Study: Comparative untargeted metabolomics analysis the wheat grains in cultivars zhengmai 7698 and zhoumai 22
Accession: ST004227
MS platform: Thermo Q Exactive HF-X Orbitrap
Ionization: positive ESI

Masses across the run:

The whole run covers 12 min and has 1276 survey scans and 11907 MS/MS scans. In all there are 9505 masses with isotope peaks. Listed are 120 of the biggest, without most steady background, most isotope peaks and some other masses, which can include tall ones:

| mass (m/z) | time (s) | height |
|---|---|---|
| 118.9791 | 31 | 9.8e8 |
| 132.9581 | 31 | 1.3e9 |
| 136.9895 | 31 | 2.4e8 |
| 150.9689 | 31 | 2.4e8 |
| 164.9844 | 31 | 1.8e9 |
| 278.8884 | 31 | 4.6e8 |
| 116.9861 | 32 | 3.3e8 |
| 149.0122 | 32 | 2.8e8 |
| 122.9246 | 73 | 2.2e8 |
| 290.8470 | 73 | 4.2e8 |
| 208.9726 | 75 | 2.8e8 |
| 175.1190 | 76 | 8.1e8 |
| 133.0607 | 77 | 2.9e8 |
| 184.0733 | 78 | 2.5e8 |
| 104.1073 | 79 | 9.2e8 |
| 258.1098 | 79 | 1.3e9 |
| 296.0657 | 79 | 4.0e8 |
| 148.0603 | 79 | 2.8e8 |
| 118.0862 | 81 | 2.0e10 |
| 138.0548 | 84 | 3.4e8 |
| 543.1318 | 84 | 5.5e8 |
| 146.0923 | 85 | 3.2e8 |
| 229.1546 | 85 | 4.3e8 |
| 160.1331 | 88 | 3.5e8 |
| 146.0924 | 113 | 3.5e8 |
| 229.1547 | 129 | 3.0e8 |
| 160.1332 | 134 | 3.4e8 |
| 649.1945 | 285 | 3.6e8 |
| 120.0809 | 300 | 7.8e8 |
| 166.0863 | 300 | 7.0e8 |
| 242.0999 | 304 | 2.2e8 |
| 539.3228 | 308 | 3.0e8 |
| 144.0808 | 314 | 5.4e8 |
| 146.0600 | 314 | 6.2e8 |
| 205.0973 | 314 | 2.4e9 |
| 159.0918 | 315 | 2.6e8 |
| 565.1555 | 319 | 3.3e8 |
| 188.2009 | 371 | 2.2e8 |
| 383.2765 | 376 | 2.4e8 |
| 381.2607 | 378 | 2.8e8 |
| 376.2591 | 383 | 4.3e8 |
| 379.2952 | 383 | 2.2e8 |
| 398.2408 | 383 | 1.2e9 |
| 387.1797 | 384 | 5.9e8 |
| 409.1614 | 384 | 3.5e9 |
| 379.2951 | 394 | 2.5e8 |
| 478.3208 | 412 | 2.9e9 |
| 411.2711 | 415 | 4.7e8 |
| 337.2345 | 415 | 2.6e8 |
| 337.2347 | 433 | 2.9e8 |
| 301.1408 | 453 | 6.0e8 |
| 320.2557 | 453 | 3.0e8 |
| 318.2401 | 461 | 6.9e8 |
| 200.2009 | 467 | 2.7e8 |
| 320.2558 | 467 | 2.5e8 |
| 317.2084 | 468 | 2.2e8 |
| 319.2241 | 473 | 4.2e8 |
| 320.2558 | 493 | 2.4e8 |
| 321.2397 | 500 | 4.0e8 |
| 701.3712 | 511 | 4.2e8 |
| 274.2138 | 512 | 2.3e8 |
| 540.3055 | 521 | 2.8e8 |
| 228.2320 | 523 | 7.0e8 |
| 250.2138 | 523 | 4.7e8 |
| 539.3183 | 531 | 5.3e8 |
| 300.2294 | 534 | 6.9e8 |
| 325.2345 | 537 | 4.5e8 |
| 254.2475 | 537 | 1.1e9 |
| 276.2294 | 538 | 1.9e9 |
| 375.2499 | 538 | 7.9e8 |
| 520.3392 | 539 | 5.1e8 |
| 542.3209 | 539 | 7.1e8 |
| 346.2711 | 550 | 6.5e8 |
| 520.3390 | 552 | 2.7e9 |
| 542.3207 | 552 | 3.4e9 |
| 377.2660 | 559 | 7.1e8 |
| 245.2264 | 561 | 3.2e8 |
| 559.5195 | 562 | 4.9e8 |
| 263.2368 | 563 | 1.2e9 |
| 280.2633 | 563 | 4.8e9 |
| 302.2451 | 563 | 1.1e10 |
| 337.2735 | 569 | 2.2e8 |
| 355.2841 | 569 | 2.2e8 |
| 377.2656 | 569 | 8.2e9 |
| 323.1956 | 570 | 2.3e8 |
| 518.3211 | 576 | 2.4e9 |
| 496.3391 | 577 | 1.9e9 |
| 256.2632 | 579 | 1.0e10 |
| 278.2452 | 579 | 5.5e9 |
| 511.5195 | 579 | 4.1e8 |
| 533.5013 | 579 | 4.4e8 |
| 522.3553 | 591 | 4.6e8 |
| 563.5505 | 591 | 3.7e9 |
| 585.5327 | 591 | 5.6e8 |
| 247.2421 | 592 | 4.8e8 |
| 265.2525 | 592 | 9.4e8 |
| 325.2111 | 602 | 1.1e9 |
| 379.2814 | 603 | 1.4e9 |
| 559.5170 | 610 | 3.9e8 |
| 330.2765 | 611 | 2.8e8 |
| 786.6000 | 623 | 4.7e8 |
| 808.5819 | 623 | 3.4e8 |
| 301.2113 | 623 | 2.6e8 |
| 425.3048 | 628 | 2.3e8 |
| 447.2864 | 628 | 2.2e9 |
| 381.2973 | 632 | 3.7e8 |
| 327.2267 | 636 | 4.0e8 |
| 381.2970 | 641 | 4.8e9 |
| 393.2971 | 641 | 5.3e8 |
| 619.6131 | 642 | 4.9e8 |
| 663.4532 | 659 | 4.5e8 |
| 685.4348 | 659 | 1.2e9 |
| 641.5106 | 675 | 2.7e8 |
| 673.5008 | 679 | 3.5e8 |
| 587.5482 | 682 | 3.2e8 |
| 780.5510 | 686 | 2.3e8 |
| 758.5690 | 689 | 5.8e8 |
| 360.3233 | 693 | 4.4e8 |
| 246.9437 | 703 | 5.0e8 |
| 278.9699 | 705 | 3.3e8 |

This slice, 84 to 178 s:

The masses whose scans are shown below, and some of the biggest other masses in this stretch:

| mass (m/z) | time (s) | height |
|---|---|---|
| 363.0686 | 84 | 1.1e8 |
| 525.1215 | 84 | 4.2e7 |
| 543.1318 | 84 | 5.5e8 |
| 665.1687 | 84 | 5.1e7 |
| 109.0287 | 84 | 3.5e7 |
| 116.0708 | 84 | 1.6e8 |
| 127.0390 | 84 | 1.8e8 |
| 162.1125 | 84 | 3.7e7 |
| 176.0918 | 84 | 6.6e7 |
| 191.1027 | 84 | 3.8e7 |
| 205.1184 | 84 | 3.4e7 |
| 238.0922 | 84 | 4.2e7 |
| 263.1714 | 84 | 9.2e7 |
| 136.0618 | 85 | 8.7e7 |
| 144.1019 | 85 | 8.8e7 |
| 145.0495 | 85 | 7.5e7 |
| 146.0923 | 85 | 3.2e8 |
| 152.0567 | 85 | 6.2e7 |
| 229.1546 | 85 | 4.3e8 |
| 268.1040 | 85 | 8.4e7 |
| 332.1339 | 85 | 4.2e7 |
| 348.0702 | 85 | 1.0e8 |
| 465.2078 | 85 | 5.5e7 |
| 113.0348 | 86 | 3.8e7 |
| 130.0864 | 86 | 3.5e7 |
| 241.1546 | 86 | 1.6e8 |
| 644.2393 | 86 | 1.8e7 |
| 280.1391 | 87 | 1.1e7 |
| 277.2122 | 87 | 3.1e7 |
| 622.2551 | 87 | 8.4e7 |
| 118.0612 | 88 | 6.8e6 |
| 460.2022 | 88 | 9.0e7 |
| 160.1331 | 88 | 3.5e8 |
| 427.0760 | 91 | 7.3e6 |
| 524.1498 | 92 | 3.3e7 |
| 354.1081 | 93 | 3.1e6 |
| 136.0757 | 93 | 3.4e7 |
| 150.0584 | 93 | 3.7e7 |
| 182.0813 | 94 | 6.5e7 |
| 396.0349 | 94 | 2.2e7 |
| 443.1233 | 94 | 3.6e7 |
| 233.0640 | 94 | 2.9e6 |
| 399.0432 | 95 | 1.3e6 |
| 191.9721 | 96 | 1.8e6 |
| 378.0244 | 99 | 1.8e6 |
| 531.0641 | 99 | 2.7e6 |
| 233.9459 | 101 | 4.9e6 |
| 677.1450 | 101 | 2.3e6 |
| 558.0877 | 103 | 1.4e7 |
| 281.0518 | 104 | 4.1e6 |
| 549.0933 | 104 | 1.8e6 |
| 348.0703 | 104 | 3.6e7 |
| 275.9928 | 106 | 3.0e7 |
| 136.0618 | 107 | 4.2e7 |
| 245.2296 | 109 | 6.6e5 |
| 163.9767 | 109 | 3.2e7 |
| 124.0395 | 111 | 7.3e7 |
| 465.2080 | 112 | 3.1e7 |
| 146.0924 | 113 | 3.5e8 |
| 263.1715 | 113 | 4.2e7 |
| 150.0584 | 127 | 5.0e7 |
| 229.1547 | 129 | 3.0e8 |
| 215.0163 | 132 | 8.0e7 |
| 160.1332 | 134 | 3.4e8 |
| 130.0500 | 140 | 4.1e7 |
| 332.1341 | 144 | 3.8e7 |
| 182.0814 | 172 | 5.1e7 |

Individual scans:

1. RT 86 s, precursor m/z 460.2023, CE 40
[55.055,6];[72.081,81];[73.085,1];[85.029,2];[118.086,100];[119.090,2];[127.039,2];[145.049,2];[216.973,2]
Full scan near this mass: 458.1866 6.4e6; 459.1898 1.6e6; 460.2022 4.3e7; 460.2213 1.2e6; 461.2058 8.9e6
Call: Best ion formula, uncertain: C17H34NO13+. Another ion of the same compound would help confirm this.
Peaks: 55.055 C4H7+ | 72.081 C4H10N+ | 118.086 C5H12NO2+

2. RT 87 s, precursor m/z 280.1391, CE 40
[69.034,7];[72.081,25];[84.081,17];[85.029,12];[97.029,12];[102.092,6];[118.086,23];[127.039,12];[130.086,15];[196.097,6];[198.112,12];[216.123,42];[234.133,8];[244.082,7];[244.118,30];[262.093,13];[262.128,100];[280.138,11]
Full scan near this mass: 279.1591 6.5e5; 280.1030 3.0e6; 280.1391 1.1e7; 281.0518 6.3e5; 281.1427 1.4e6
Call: C11H22NO7+; most likely C11H21NO7 as [M+H]+. No structure assigned. Likely class: Carboxylic acids and derivatives.
Possible structures for C11H21NO7 [M+H]+ (probability): CC(C)C(NCC(=O)C(O)C(O)C(O)CO)C(=O)O: 0.22 | N-(1-Deoxy-1-fructosyl)valine, CC(C)C(NCC1(O)OC(CO)C(O)C1O)C(=O)O: 0.20 | N-(1-deoxy-fructopyranos-1-yl)-valine betaine, CC(C)C(NCC1(O)OCC(O)C(O)C1O)C(=O)O: 0.19 | CC(C)C(NC(C=O)C(O)C(O)C(O)CO)C(=O)O: 0.08 | none of these: 0.31
Peaks: 69.034 C4H5O+ | 72.081 C4H10N+ | 84.081 C5H10N+ | 85.029 C4H5O2+ | 97.029 C5H5O2+ | 102.092 C5H12NO+ | 118.086 C5H12NO2+ | 127.039 C6H7O3+ | 130.086 C6H12NO2+ | 196.097 C10H14NO3+ | 198.112 C10H16NO3+ | 216.123 C10H18NO4+ | 234.133 C10H20NO5+ | 244.118 C11H18NO5+ | 280.138 precursor

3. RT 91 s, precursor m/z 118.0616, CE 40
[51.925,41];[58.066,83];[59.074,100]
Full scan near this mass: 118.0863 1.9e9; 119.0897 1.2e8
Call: Ion formula C3H8N3O2+; adduct and structure open. A better scan would help confirm this. The spectrum may be mixed.

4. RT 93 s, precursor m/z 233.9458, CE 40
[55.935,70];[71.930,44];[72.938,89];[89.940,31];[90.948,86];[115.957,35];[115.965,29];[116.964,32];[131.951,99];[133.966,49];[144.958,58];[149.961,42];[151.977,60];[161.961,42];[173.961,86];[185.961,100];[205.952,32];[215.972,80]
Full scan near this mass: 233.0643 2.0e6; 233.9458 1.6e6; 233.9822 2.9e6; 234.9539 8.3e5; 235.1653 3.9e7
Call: Likely inorganic or metal-containing ion. The spectrum may be mixed.

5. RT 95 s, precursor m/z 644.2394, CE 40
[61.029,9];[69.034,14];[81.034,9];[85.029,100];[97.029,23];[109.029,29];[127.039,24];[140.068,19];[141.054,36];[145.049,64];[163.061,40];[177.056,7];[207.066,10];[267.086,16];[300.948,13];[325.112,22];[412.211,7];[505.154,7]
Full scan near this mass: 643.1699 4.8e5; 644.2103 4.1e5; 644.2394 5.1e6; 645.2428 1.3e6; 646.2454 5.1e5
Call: Ion formula C25H42NO18+; adduct and structure open.
Peaks: 61.029 C2H5O2+ | 69.034 C4H5O+ | 81.034 C5H5O+ | 85.029 C4H5O2+ | 97.029 C5H5O2+ | 109.029 C6H5O2+ | 127.039 C6H7O3+ | 141.054 C7H9O3+ | 145.049 C6H9O4+ | 163.061 C6H11O5+ | 177.056 C10H9O3+ | 207.066 C11H11O4+ | 267.086 C13H15O6+ | 325.112 C22H15NO2+•

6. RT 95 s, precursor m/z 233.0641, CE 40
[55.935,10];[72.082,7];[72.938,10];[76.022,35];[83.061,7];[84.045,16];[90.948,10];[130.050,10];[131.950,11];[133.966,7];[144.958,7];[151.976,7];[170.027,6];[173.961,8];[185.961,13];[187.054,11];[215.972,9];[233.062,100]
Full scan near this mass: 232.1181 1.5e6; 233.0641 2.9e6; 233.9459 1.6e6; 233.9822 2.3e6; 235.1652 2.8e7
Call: Low-mass fragments fit 130.050 C5H8NO3+, 84.045 C4H6NO+, 83.061 C4H7N2+.

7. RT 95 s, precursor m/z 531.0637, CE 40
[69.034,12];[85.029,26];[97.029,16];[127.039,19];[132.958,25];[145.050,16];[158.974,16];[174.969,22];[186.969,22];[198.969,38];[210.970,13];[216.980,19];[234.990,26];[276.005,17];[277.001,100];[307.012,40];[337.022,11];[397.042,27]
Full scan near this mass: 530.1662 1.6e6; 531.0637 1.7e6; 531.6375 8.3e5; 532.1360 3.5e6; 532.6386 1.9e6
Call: Low-mass fragments fit 127.039 C6H7O3+, 97.029 C5H5O2+, 85.029 C4H5O2+, 69.034 C4H5O+. Ranked ion formulas (unconfirmed): C15H26NaO15P2+, score 0.12.

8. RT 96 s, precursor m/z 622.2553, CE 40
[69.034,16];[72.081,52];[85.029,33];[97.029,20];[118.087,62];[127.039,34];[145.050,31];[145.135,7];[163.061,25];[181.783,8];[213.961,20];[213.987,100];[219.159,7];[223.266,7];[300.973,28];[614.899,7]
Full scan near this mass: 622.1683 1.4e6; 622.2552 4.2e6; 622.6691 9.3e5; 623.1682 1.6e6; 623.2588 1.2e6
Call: Low-mass fragments fit 163.061 C6H11O5+, 118.087 C5H12NO2+, 97.029 C5H5O2+, 85.029 C4H5O2+, 72.081 C4H10N+, 69.034 C4H5O+.

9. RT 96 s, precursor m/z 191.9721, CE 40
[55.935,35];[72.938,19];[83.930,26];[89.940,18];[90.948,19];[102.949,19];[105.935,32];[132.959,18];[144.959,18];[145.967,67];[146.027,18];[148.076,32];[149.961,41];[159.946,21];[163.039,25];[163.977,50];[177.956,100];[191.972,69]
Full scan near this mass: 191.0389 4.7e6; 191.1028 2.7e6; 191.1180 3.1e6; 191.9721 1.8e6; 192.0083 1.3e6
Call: Likely inorganic or metal-containing ion. The spectrum may be mixed.

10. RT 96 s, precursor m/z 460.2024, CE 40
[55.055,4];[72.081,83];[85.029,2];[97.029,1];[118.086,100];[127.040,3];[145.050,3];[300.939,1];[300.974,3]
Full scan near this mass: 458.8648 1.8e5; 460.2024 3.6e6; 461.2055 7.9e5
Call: Best ion formula, uncertain: C17H34NO13+. Another ion of the same compound would help confirm this.
Peaks: 55.055 C4H7+ | 72.081 C4H10N+ | 118.086 C5H12NO2+

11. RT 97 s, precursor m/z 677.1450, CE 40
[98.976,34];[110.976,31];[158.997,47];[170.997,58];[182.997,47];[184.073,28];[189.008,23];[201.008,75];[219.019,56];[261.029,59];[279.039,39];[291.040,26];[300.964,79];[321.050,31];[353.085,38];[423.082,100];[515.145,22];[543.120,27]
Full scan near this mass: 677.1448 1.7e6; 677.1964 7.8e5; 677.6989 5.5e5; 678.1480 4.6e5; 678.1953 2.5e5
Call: Ranked ion formulas (unconfirmed): C21H35N4O17P2+, score 0.35.

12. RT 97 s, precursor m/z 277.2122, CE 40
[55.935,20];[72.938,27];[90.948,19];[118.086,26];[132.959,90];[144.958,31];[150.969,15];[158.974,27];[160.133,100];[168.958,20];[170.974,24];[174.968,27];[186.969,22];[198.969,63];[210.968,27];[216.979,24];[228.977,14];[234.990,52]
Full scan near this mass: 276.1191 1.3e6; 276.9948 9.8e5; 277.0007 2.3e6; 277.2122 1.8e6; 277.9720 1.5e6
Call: Low-mass fragments fit 118.086 C5H12NO2+. The spectrum may be mixed.

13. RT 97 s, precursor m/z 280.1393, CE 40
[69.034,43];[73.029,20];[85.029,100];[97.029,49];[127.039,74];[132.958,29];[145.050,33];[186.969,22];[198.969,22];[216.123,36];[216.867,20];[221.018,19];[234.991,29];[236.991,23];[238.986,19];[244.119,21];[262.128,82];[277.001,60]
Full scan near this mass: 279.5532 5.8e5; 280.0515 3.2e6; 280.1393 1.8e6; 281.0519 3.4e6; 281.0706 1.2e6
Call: C11H22NO7+; most likely C11H21NO7 as [M+H]+. No structure assigned. The spectrum may be mixed.
Peaks: 69.034 C4H5O+ | 73.029 C3H5O2+ | 85.029 C4H5O2+ | 97.029 C5H5O2+ | 127.039 C6H7O3+ | 145.050 C6H9O4+ | 216.123 C10H18NO4+ | 244.119 C11H18NO5+ | 262.128 C11H20NO6+

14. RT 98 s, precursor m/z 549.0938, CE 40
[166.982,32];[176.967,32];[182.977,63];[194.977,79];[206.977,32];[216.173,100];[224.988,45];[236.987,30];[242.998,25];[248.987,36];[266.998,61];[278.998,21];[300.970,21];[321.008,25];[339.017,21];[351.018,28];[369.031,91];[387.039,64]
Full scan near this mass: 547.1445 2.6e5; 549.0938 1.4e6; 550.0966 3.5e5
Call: Neutral losses: C6H12O6 to 369.031, C12H20O10 to 224.988.

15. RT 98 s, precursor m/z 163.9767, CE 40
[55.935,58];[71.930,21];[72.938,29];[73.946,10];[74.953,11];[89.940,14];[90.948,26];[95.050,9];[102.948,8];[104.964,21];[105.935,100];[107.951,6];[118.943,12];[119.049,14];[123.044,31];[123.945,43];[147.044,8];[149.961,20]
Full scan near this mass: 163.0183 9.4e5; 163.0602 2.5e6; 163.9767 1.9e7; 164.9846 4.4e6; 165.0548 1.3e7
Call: Likely inorganic or metal-containing ion.

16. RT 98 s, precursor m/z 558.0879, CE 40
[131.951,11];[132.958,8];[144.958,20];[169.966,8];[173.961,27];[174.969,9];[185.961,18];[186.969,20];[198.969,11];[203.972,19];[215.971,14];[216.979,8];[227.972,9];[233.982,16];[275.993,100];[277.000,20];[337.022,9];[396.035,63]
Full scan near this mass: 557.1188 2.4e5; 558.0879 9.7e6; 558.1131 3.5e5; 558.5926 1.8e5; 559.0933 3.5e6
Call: Likely inorganic or metal-containing ion.

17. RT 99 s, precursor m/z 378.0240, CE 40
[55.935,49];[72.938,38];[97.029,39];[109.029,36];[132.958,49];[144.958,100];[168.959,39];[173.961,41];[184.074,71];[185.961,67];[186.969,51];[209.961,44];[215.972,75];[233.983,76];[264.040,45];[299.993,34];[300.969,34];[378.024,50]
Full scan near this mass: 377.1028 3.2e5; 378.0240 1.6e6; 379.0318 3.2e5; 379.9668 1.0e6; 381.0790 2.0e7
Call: Likely inorganic or metal-containing ion.

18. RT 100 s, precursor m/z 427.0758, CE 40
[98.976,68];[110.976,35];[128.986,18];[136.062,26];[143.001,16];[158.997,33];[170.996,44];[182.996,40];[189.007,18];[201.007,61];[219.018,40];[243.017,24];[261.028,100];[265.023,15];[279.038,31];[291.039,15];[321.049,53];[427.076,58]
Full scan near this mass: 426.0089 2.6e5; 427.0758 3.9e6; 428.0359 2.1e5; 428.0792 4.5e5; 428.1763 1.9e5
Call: Neutral losses: C6H10O5 to 265.023. Ranked ion formulas (unconfirmed): C19H20N2NaO4S2+, score 0.11.

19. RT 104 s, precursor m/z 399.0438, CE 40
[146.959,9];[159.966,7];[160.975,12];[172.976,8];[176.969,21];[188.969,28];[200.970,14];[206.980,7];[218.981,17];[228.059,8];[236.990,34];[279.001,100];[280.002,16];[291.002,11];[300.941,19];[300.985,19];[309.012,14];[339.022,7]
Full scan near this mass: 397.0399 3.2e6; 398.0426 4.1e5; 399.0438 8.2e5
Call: Neutral losses: C6H12O6 to 218.981.

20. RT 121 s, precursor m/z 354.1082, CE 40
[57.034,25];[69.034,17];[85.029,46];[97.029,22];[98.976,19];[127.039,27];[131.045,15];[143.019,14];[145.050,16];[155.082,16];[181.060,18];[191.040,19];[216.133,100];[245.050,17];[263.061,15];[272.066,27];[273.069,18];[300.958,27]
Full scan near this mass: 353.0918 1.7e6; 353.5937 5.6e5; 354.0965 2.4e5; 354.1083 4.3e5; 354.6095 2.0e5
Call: Ranked ion formulas (unconfirmed): C16H18F2N3O2S+, score 0.86. The first would be C16H17F2N3O2S as [M+H]+. Under C16H18F2N3O2S+: fragment formulas: 273.069 C14H13N2O2S+, 272.066 C14H11FN3S+, 181.060 C6H11F2N2S+, 155.082 C7H11N2O2+, 127.039 C4H9F2S+, 97.029 C5H5O2+, 85.029 C4H5O2+, 69.034 C4H5O+, 57.034 C3H5O+. The spectrum may be mixed.

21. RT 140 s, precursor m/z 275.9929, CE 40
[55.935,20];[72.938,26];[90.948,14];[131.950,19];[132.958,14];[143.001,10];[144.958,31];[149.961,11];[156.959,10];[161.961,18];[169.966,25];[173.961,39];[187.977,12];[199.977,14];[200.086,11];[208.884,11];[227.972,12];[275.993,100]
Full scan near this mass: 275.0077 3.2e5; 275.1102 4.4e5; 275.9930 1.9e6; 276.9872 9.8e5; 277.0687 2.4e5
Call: Likely inorganic or metal-containing ion.

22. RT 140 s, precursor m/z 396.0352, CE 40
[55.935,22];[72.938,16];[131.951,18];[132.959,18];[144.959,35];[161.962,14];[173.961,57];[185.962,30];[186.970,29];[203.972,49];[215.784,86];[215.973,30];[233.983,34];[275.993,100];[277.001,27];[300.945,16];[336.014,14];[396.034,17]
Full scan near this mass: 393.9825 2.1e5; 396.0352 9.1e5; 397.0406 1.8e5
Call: Likely inorganic or metal-containing ion.

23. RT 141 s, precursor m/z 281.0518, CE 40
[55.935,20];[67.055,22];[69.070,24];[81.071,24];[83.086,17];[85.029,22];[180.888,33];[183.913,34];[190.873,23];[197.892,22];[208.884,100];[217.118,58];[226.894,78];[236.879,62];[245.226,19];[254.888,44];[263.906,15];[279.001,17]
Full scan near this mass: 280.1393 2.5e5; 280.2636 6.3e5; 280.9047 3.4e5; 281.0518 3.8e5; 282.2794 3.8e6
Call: Likely inorganic or metal-containing ion. The spectrum may be mixed.

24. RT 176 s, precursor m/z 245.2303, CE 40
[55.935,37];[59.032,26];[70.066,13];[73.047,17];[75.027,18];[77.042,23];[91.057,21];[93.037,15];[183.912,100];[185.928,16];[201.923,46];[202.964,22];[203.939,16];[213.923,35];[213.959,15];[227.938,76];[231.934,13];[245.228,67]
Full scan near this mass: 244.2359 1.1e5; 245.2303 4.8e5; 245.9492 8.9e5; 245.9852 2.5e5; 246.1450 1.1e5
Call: Not annotated. The spectrum may be mixed.

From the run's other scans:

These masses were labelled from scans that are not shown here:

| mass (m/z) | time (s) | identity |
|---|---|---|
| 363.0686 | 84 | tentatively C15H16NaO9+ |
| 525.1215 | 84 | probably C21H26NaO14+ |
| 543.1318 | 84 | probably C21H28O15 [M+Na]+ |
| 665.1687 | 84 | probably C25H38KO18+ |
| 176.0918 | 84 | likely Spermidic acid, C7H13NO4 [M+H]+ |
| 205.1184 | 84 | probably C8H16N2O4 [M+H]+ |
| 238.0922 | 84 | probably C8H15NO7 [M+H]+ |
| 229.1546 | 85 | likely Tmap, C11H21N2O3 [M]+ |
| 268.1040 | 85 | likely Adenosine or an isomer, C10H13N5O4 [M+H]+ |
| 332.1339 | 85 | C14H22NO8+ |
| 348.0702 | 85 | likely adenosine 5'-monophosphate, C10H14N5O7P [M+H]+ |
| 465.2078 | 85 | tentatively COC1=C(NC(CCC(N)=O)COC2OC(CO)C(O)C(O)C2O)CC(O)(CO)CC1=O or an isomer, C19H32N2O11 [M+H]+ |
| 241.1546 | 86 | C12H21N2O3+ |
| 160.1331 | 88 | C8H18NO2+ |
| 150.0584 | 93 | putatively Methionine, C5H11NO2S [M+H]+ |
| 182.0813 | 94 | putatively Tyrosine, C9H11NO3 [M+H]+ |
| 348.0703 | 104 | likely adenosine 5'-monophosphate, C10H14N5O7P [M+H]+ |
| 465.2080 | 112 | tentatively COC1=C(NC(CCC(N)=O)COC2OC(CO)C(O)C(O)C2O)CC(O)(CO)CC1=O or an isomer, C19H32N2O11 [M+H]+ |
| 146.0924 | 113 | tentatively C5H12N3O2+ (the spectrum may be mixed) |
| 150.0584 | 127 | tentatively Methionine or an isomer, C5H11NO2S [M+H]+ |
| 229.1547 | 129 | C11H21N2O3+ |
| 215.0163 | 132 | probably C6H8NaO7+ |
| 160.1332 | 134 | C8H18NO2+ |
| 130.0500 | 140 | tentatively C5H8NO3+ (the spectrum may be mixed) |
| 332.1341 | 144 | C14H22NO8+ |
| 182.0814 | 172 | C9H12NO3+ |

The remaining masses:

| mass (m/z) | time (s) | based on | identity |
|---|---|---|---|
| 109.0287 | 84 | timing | probably an in-source fragment of the molecule that gives 644.2393 (C25H42NO18+) |
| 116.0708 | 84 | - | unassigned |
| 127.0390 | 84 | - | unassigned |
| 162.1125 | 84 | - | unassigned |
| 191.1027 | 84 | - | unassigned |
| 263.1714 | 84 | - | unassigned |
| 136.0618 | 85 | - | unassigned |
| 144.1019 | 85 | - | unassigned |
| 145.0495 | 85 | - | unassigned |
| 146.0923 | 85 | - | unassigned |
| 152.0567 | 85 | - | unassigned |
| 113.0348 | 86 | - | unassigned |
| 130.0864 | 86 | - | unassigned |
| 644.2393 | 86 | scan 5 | C25H42NO18+ |
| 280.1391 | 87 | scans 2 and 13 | probably C11H21NO7 [M+H]+ |
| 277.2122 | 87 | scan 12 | unassigned |
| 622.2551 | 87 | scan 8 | unassigned |
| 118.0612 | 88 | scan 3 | probably C3H8N3O2+ (the spectrum may be mixed) |
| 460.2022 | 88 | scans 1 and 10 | tentatively C17H34NO13+ |
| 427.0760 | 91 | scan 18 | unassigned |
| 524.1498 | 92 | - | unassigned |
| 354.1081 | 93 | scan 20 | unassigned |
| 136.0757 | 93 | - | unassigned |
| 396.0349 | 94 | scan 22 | probably an inorganic or metal-containing ion |
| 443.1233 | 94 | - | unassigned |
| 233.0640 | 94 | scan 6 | unassigned |
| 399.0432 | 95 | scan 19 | unassigned |
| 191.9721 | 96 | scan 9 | probably an inorganic or metal-containing ion |
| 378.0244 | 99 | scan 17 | probably an inorganic or metal-containing ion |
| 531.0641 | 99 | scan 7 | unassigned |
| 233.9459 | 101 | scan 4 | probably an inorganic or metal-containing ion |
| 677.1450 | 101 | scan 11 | unassigned |
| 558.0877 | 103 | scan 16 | probably an inorganic or metal-containing ion |
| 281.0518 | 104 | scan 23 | probably an inorganic or metal-containing ion |
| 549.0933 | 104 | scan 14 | unassigned |
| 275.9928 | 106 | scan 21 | probably an inorganic or metal-containing ion |
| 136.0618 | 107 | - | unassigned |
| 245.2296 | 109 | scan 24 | unassigned |
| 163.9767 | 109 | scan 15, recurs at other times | probably an inorganic or metal-containing ion (perhaps background, or a peak's tail) |
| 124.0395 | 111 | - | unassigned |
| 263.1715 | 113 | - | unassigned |